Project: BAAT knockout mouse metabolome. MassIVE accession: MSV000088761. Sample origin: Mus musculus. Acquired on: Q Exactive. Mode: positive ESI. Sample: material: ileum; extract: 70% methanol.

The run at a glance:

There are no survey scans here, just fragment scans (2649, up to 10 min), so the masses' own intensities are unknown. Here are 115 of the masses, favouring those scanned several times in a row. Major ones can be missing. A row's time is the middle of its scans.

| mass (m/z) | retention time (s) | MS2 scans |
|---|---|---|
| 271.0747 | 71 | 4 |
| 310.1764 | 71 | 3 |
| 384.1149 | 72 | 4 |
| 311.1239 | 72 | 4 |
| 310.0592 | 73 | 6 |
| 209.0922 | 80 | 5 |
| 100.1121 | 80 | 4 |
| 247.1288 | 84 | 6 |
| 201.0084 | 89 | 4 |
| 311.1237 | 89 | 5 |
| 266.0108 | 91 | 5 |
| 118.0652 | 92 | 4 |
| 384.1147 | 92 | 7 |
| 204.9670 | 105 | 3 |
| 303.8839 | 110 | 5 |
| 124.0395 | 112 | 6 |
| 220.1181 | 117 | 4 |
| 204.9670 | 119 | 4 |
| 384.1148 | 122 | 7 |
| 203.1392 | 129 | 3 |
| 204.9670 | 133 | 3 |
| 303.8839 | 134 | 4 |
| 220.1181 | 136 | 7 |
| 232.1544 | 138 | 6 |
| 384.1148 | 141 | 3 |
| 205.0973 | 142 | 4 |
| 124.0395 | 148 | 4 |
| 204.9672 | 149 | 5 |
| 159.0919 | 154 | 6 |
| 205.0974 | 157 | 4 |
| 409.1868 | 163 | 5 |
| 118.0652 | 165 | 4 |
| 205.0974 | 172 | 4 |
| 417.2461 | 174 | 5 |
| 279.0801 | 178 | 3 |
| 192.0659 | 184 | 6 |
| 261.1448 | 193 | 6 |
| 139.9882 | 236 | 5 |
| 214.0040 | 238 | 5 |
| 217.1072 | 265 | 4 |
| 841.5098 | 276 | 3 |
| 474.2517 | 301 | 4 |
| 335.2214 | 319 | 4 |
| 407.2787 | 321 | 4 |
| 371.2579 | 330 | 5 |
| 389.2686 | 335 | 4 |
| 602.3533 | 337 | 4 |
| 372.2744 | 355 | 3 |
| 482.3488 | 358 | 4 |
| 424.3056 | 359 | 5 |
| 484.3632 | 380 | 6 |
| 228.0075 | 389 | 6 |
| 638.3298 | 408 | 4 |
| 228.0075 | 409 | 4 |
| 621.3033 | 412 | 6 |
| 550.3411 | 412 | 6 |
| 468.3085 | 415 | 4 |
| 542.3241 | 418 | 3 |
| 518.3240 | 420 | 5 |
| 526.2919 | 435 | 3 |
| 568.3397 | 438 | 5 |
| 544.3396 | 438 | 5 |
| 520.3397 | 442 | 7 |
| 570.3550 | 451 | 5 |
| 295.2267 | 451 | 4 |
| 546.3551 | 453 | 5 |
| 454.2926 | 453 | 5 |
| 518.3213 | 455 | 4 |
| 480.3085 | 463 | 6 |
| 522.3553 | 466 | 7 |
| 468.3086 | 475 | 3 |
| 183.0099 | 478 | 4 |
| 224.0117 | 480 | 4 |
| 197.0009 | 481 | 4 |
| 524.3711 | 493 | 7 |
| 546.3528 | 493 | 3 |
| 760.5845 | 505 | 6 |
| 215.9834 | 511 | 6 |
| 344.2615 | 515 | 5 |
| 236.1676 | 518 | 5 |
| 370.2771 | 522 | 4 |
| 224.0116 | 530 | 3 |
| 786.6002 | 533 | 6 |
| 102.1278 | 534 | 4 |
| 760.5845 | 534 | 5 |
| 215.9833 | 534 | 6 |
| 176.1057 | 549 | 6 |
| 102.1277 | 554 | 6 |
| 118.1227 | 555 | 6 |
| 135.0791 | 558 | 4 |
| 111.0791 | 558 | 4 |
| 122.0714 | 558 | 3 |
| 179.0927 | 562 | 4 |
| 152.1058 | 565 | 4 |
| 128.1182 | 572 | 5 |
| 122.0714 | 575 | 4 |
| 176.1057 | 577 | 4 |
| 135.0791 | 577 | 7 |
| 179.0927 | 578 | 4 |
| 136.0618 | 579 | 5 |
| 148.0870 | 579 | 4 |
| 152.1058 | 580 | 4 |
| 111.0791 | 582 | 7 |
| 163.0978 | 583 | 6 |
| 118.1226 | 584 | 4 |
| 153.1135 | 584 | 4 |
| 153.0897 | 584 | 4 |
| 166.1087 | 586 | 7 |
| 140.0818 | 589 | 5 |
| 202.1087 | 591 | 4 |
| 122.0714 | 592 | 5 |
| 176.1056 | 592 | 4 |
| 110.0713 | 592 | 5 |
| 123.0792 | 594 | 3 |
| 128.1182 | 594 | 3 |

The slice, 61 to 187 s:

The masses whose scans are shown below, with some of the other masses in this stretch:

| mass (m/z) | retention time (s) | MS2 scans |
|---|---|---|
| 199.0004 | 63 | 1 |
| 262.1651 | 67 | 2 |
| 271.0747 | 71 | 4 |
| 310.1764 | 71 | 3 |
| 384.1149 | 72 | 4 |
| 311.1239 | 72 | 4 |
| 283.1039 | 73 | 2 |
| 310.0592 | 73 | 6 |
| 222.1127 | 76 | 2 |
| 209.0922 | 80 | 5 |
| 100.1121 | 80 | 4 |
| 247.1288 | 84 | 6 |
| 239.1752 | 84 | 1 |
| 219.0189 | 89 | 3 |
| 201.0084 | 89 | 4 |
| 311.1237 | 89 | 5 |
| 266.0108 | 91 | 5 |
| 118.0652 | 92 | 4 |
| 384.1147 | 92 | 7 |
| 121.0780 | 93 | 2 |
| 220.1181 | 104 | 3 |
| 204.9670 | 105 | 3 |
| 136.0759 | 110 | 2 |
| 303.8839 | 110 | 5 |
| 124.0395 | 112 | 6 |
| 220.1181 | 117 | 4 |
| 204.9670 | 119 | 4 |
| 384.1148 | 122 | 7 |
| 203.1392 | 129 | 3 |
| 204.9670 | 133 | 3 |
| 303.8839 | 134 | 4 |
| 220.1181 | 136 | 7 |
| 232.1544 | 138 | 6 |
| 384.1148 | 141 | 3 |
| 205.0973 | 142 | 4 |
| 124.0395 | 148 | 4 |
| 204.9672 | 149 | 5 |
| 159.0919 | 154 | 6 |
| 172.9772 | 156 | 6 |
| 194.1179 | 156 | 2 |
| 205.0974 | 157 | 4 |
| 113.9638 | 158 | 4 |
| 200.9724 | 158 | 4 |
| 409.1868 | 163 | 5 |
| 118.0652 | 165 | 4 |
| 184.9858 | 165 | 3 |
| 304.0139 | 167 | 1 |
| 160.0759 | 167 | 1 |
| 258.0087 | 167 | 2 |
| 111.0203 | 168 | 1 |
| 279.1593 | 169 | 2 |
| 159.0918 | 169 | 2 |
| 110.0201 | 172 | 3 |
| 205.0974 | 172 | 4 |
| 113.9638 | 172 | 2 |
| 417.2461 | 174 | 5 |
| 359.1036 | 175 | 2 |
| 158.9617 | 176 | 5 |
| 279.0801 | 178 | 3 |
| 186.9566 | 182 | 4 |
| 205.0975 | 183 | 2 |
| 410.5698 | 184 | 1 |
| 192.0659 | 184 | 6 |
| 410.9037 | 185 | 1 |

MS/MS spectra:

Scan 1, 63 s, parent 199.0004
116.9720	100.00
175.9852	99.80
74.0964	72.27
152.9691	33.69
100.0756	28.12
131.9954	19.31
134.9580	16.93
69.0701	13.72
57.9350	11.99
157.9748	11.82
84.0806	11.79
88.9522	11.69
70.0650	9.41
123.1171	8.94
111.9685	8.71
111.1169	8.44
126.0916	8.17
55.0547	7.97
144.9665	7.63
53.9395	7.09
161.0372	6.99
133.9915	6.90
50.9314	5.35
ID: Reads as inorganic or metal-containing ion.

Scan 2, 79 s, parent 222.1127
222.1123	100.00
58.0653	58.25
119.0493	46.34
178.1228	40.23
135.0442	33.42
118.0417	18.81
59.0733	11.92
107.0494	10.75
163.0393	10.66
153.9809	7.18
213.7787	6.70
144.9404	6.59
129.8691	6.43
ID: Ion formula C12H16NO3+; adduct and structure open.
Peak assignments: m/z 58.0653 C3H8N+ loss of C9H8O3; m/z 107.0494 C7H7O+ loss of C5H9NO2; m/z 118.0417 C8H6O+•; m/z 119.0493 C8H7O+ loss of C4H9NO2; m/z 135.0442 C8H7O2+ loss of C4H9NO; m/z 163.0393 C9H7O3+ loss of C3H9N; m/z 178.1228 C11H16NO+ loss of CO2; m/z 222.1123 precursor

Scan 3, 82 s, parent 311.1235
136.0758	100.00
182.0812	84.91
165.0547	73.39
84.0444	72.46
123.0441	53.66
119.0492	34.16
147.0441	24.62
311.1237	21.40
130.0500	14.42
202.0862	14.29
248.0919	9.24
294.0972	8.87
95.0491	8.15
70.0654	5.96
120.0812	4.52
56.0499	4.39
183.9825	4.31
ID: [M+H]+ of Glutamyltyrosine (C14H18N2O6); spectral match. NC(CCC(=O)NC(Cc1ccc(O)cc1)C(=O)O)C(=O)O A positional isomer or stereoisomer could give the same spectrum.
Peak assignments: m/z 84.0444 C4H6NO+; m/z 95.0491 C6H7O+ (piece *c1ccc(O)cc1); m/z 119.0492 C8H7O+ loss of C6H12N2O5; m/z 123.0441 C7H7O2+ loss of C7H12N2O4; m/z 130.0500 C5H8NO3+ (piece *C(=O)CCC(N)C(=O)O); m/z 136.0758 C8H10NO+ tyrosine immonium; m/z 147.0441 C9H7O2+ loss of C5H12N2O4; m/z 165.0547 C9H9O3+ (piece *C(Cc1ccc(O)cc1)C(=O)O); m/z 182.0812 C9H12NO3+ (piece *NC(Cc1ccc(O)cc1)C(=O)O); m/z 202.0862 C12H12NO2+ loss of C2H7NO4; m/z 248.0919 C13H14NO4+ loss of CH5NO2; m/z 294.0972 C14H16NO6+ loss of NH3; m/z 311.1237 precursor

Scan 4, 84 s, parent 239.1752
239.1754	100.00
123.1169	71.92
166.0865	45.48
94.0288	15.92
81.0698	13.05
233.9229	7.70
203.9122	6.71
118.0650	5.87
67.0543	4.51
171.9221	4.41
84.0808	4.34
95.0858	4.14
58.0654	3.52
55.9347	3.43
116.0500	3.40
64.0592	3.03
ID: Ion formula C13H23N2O2+; adduct and structure open.
Peak assignments: m/z 58.0654 C3H8N+ loss of C10H15NO2; m/z 67.0543 C5H7+ loss of C8H16N2O2; m/z 81.0698 C6H9+ loss of C7H14N2O2; m/z 84.0808 C5H10N+ loss of C8H13NO2; m/z 94.0288 C5H4NO+ loss of C8H19NO; m/z 95.0858 C7H11+ loss of C6H12N2O2; m/z 116.0500 C8H6N+; m/z 118.0650 C8H8N+; m/z 123.1169 C9H15+ loss of C4H8N2O2; m/z 166.0865 C9H12NO2+ loss of C4H11N; m/z 239.1754 precursor
Chance of each structure for C13H22N2O2 [M+H]+: 1-(2,2,6,6-tetramethylpiperidin-4-yl)pyrrolidine-2,5-dione, CC1(C)CC(N2C(=O)CCC2=O)CC(C)(C)N1 (38%); 1-(2,2,6,6-tetramethylpiperidin-4-yl)pyrrolidine-2,4-dione, CC1(C)CC(N2CC(=O)CC2=O)CC(C)(C)N1 (6%); methyl 2-cyano-2-(2,2,6,6-tetramethylpiperidin-4-yl)acetate, COC(=O)C(C#N)C1CC(C)(C)NC(C)(C)C1 (4%); none of these (52%)

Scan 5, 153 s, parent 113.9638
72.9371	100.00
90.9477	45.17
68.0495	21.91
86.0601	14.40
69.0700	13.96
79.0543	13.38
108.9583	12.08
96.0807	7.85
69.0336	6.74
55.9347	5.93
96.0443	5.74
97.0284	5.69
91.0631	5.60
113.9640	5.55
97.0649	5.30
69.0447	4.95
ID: Probably not a sample metabolite as such: iron adduct ion, FeC2H4NO+.

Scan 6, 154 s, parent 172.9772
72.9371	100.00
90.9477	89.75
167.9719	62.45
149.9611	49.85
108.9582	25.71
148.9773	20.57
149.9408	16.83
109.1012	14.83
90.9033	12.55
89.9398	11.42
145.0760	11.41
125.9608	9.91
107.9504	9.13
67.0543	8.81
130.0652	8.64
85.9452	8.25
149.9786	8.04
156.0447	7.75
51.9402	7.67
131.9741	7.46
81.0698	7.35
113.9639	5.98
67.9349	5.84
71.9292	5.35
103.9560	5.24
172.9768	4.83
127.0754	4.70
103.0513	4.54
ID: Reads as inorganic or metal-containing ion.

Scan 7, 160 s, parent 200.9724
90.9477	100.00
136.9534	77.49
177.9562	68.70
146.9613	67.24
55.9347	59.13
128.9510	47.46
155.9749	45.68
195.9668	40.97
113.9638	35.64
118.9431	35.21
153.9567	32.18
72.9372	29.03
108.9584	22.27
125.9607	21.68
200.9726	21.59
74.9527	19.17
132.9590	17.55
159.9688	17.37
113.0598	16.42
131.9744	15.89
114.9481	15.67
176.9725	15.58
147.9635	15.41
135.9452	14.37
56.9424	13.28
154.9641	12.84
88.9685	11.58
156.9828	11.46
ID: Reads as inorganic or metal-containing ion.

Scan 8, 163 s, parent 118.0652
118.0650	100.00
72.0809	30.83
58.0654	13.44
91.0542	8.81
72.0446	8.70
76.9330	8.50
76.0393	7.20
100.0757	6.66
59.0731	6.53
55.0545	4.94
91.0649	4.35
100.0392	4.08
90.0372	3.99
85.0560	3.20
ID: Ion formula C8H8N+; adduct and structure open.

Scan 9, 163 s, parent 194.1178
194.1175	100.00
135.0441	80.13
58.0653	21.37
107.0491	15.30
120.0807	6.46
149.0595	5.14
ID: [M]+ of C11H16NO2; best candidate, uncertain: (4-carboxyphenyl)methyl-trimethylazanium, C[N+](C)(C)Cc1ccc(C(=O)O)cc1.
Peak assignments: m/z 58.0653 C3H8N+ loss of C8H8O2; m/z 107.0491 C7H7O+ loss of C4H9NO; m/z 120.0807 C8H10N+ loss of C3H6O2; m/z 135.0441 C8H7O2+ loss of C3H9N; m/z 149.0595 C9H9O2+ loss of C2H7N; m/z 194.1175 precursor
Chance of each structure for C11H16NO2 [M]+: (4-carboxyphenyl)methyl-trimethylazanium, C[N+](C)(C)Cc1ccc(C(=O)O)cc1 (57%); (3-carboxyphenyl)methyl-trimethylazanium, C[N+](C)(C)Cc1cccc(C(=O)O)c1 (6%); none of these (37%)

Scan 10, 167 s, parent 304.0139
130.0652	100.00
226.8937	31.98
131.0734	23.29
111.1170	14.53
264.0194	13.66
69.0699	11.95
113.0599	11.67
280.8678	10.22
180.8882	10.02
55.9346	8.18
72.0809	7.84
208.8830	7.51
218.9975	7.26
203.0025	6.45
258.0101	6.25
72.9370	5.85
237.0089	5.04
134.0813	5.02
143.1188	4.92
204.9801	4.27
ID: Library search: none. No formula scored well. Small ions: 113.0599 C6H9O2+, 72.0809 C4H10N+, 69.0699 C5H9+.

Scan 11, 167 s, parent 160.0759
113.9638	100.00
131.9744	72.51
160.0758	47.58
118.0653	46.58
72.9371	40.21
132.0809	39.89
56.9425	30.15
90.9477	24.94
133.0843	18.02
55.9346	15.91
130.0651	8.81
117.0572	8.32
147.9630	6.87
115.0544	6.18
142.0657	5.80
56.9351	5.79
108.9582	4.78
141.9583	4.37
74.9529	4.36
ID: Likely Indole-3-acetaldehyde, O=CCc1c[nH]c2ccccc12 (C10H9NO, [M+H]+). Some main peaks are unassigned, so the spectrum may be mixed.

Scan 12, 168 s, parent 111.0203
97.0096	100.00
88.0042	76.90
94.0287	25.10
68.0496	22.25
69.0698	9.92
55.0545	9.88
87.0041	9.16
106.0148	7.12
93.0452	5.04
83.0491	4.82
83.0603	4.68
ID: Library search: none. No formula scored well.

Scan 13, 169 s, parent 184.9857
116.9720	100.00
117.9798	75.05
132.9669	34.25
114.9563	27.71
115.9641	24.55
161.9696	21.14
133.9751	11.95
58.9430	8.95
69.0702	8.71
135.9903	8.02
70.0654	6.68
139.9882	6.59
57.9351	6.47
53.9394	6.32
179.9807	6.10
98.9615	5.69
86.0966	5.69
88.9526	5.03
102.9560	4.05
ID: Reads as inorganic or metal-containing ion.

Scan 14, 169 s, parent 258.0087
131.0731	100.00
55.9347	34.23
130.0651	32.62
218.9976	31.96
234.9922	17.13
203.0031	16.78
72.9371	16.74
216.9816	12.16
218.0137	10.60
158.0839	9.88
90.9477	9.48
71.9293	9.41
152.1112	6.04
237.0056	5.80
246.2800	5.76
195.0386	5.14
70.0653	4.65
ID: Probably not a sample metabolite as such: iron adduct ion, FeC11H10N2O2+.

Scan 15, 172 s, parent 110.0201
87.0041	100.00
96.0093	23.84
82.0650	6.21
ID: Reads as inorganic or metal-containing ion. This scan alone may not settle the call.

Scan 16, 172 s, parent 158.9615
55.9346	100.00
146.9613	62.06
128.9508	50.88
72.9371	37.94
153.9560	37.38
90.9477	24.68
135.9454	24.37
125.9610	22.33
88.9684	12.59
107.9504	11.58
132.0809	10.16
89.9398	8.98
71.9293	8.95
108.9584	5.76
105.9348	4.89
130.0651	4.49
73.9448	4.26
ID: Reads as salt cluster ion.

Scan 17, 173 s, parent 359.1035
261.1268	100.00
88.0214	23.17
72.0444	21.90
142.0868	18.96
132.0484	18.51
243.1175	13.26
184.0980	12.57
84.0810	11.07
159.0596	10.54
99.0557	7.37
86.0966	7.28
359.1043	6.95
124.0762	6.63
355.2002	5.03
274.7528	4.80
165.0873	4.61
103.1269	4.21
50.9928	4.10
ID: Likely Phosphopantetheine, CC(C)(COP(=O)(O)O)C(O)C(=O)NCCC(=O)NCCS (C11H23N2O7PS, [M+H]+).
Peak assignments: m/z 72.0444 C3H6NO+; m/z 84.0810 C5H10N+; m/z 86.0966 C5H12N+; m/z 88.0214 C3H6NS+; m/z 99.0557 C4H7N2O+; m/z 124.0762 C7H10NO+; m/z 132.0484 C5H10NOS+ (piece *CCC(=O)NCCS); m/z 142.0868 C7H12NO2+; m/z 159.0596 C6H11N2OS+; m/z 165.0873 C5H13N2O4+ loss of C6H11O3PS; m/z 243.1175 C9H24O3PS+ loss of C2N2O4; m/z 261.1268 C11H21N2O3S+ (piece *CC(C)(C)C(O)C(=O)NCCC(=O)NCCS); m/z 359.1043 precursor
Chance of each structure for C11H23N2O7PS [M+H]+: Phosphopantetheine, CC(C)(COP(=O)(O)O)C(O)C(=O)NCCC(=O)NCCS (79%); none of these (21%)

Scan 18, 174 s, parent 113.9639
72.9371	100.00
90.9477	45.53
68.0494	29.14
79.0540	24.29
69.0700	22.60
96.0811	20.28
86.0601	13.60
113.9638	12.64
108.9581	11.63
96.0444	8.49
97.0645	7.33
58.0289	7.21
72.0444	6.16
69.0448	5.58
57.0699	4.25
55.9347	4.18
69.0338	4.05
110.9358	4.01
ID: Probably not a sample metabolite as such: iron adduct ion, FeC2H4NO+.

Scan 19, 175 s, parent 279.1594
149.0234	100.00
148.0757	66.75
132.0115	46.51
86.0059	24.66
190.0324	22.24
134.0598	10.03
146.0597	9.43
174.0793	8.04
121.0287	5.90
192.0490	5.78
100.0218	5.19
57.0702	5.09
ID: [M+H]+ of C16H22O4; a weak lead is Dibutyl phthalate, CCCCOC(=O)c1ccccc1C(=O)OCCCC or something close to it. Some main peaks are unassigned, so the spectrum may be mixed.

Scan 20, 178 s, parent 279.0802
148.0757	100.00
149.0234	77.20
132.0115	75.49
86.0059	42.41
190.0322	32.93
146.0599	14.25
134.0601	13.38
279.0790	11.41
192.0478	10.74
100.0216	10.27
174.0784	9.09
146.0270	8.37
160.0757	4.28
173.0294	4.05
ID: Likely O=C(O)C1CSC(Cc2c[nH]c3ccc(O)cc23)N1 (C13H14N2O3S, [M+H]+).
Peak assignments: m/z 86.0059 C3H4NS+ loss of C10H11NO3; m/z 100.0216 C4H6NS+ loss of C9H9NO3; m/z 132.0115 C4H6NO2S+ (piece *C1NC(C(=O)O)CS1); m/z 134.0601 C8H8NO+ (piece *c1c[nH]c2ccc(O)cc12); m/z 146.0270 C5H8NO2S+ (piece *CC1NC(C(=O)O)CS1); m/z 146.0599 C9H8NO+ (piece *Cc1c[nH]c2ccc(O)cc12); m/z 148.0757 C9H10NO+ (piece *Cc1c[nH]c2ccc(O)cc12); m/z 149.0234 C8H5O3+ loss of C5H10N2S; m/z 160.0757 C10H10NO+ loss of C3H5NO2S; m/z 190.0322 C10H8NOS+ loss of C3H7NO2; m/z 192.0478 C10H10NOS+ loss of C3H5NO2; m/z 279.0790 precursor
Chance of each structure for C13H14N2O3S [M+H]+: O=C(O)C1CSC(Cc2c[nH]c3ccc(O)cc23)N1 (70%); none of these (30%)

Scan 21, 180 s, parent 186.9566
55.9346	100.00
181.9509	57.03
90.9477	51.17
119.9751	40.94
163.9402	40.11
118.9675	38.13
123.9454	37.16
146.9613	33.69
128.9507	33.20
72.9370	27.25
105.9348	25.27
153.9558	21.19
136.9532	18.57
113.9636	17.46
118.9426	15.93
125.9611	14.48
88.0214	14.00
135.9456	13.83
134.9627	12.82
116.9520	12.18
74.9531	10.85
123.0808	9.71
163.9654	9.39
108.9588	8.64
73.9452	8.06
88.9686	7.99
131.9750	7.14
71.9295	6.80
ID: Reads as inorganic or metal-containing ion.

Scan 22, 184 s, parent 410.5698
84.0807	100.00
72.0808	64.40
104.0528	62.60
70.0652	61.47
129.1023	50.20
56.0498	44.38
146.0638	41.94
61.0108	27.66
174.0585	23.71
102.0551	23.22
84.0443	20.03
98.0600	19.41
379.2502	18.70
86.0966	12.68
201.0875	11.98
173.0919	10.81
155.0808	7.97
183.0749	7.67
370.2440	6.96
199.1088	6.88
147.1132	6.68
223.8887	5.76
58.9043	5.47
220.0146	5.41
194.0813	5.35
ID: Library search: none. No formula scored well. Small ions: 173.0919 C7H13N2O3+, 147.1132 C6H15N2O2+, 129.1023 C6H13N2O+, 102.0551 C4H8NO2+, 98.0600 C5H8NO+, 86.0966 C5H12N+, 84.0807 C5H10N+, 84.0443 C4H6NO+, 72.0808 C4H10N+, 70.0652 C4H8N+, 56.0498 C3H6N+.

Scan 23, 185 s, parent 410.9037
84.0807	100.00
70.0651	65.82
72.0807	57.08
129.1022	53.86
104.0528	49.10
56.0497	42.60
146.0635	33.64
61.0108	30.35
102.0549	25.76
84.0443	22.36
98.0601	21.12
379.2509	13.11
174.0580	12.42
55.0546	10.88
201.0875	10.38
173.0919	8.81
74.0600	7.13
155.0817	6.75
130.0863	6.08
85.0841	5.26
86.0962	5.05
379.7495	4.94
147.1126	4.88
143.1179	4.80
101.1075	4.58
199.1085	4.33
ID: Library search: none. No formula scored well. Small ions: 173.0919 C7H13N2O3+, 155.0817 C7H11N2O2+, 130.0863 C6H12NO2+, 129.1022 C6H13N2O+, 102.0549 C4H8NO2+, 98.0601 C5H8NO+, 86.0962 C5H12N+, 84.0807 C5H10N+, 84.0443 C4H6NO+, 74.0600 C3H8NO+, 72.0807 C4H10N+, 70.0651 C4H8N+, 56.0497 C3H6N+, 55.0546 C4H7+.

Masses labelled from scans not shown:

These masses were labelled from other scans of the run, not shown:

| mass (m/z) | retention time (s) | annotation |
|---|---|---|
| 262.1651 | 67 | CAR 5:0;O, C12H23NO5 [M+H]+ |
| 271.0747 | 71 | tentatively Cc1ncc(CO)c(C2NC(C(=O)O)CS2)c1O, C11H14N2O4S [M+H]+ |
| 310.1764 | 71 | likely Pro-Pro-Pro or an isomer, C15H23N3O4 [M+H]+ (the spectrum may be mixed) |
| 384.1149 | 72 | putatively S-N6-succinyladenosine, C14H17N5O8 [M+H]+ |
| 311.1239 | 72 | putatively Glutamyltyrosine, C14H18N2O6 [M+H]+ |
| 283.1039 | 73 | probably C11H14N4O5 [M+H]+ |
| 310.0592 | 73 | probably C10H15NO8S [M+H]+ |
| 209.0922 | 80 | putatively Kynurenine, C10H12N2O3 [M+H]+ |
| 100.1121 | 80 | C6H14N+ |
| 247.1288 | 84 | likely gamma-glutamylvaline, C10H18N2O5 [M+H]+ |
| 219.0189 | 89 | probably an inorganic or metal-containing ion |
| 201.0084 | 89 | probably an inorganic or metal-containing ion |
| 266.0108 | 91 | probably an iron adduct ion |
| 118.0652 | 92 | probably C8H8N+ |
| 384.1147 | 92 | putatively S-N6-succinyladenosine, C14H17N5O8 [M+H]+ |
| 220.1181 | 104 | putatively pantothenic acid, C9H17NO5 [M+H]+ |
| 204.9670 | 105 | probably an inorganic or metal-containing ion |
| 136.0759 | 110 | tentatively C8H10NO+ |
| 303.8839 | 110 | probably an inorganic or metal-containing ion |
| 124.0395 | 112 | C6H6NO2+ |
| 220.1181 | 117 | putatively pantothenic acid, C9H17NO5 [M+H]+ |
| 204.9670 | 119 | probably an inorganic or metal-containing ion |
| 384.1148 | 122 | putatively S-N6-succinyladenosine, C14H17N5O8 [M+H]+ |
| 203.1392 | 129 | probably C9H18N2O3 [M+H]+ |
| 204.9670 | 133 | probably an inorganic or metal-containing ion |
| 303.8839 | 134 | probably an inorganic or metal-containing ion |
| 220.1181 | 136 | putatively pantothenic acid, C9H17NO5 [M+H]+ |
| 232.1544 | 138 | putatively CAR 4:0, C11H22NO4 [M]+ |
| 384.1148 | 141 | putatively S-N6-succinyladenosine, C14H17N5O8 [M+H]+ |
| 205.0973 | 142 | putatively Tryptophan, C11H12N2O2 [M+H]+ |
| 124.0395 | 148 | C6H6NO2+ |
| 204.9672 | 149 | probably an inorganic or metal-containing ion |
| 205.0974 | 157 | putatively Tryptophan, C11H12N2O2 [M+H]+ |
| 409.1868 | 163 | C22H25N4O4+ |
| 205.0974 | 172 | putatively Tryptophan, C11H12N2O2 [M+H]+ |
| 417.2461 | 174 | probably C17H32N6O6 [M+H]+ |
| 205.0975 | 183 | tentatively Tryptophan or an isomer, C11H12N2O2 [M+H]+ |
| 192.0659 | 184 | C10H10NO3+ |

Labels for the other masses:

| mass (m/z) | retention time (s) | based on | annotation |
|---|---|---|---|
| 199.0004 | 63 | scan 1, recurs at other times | probably an inorganic or metal-containing ion (perhaps background, or a peak's tail) |
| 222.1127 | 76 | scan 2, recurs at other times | C12H16NO3+ (perhaps background, or a peak's tail) |
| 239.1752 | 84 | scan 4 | C13H23N2O2+ |
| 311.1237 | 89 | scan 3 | putatively Glutamyltyrosine, C14H18N2O6 [M+H]+ |
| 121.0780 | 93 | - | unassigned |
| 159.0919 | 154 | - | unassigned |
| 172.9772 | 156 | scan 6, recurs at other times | probably an inorganic or metal-containing ion (perhaps background, or a peak's tail) |
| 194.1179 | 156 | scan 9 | tentatively (4-carboxyphenyl)methyl-trimethylazanium, C11H16NO2 [M]+, usually a lab contaminant |
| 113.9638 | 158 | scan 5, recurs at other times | probably an iron adduct ion (perhaps background, or a peak's tail) |
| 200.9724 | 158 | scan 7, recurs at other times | probably an inorganic or metal-containing ion (perhaps background, or a peak's tail) |
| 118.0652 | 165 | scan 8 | probably C8H8N+ |
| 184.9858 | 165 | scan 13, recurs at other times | probably an inorganic or metal-containing ion (perhaps background, or a peak's tail) |
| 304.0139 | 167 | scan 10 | unassigned |
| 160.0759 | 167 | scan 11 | likely Indole-3-acetaldehyde, C10H9NO [M+H]+ (the spectrum may be mixed) |
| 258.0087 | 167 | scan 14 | probably an iron adduct ion |
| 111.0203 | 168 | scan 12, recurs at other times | unassigned (perhaps background, or a peak's tail) |
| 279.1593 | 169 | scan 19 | tentatively Dibutyl phthalate or an isomer, C16H22O4 [M+H]+ (the spectrum may be mixed), usually a lab contaminant |
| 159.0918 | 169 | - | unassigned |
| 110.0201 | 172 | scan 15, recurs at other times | probably an inorganic or metal-containing ion (perhaps background, or a peak's tail) |
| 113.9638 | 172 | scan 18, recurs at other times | probably an iron adduct ion (perhaps background, or a peak's tail) |
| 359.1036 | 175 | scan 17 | likely Phosphopantetheine, C11H23N2O7PS [M+H]+ |
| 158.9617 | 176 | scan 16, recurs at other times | probably a salt cluster ion (perhaps background, or a peak's tail) |
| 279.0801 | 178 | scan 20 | likely O=C(O)C1CSC(Cc2c[nH]c3ccc(O)cc23)N1, C13H14N2O3S [M+H]+ |
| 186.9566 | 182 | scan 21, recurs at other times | probably an inorganic or metal-containing ion (perhaps background, or a peak's tail) |
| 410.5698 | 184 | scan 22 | unassigned |
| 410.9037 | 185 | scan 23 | unassigned |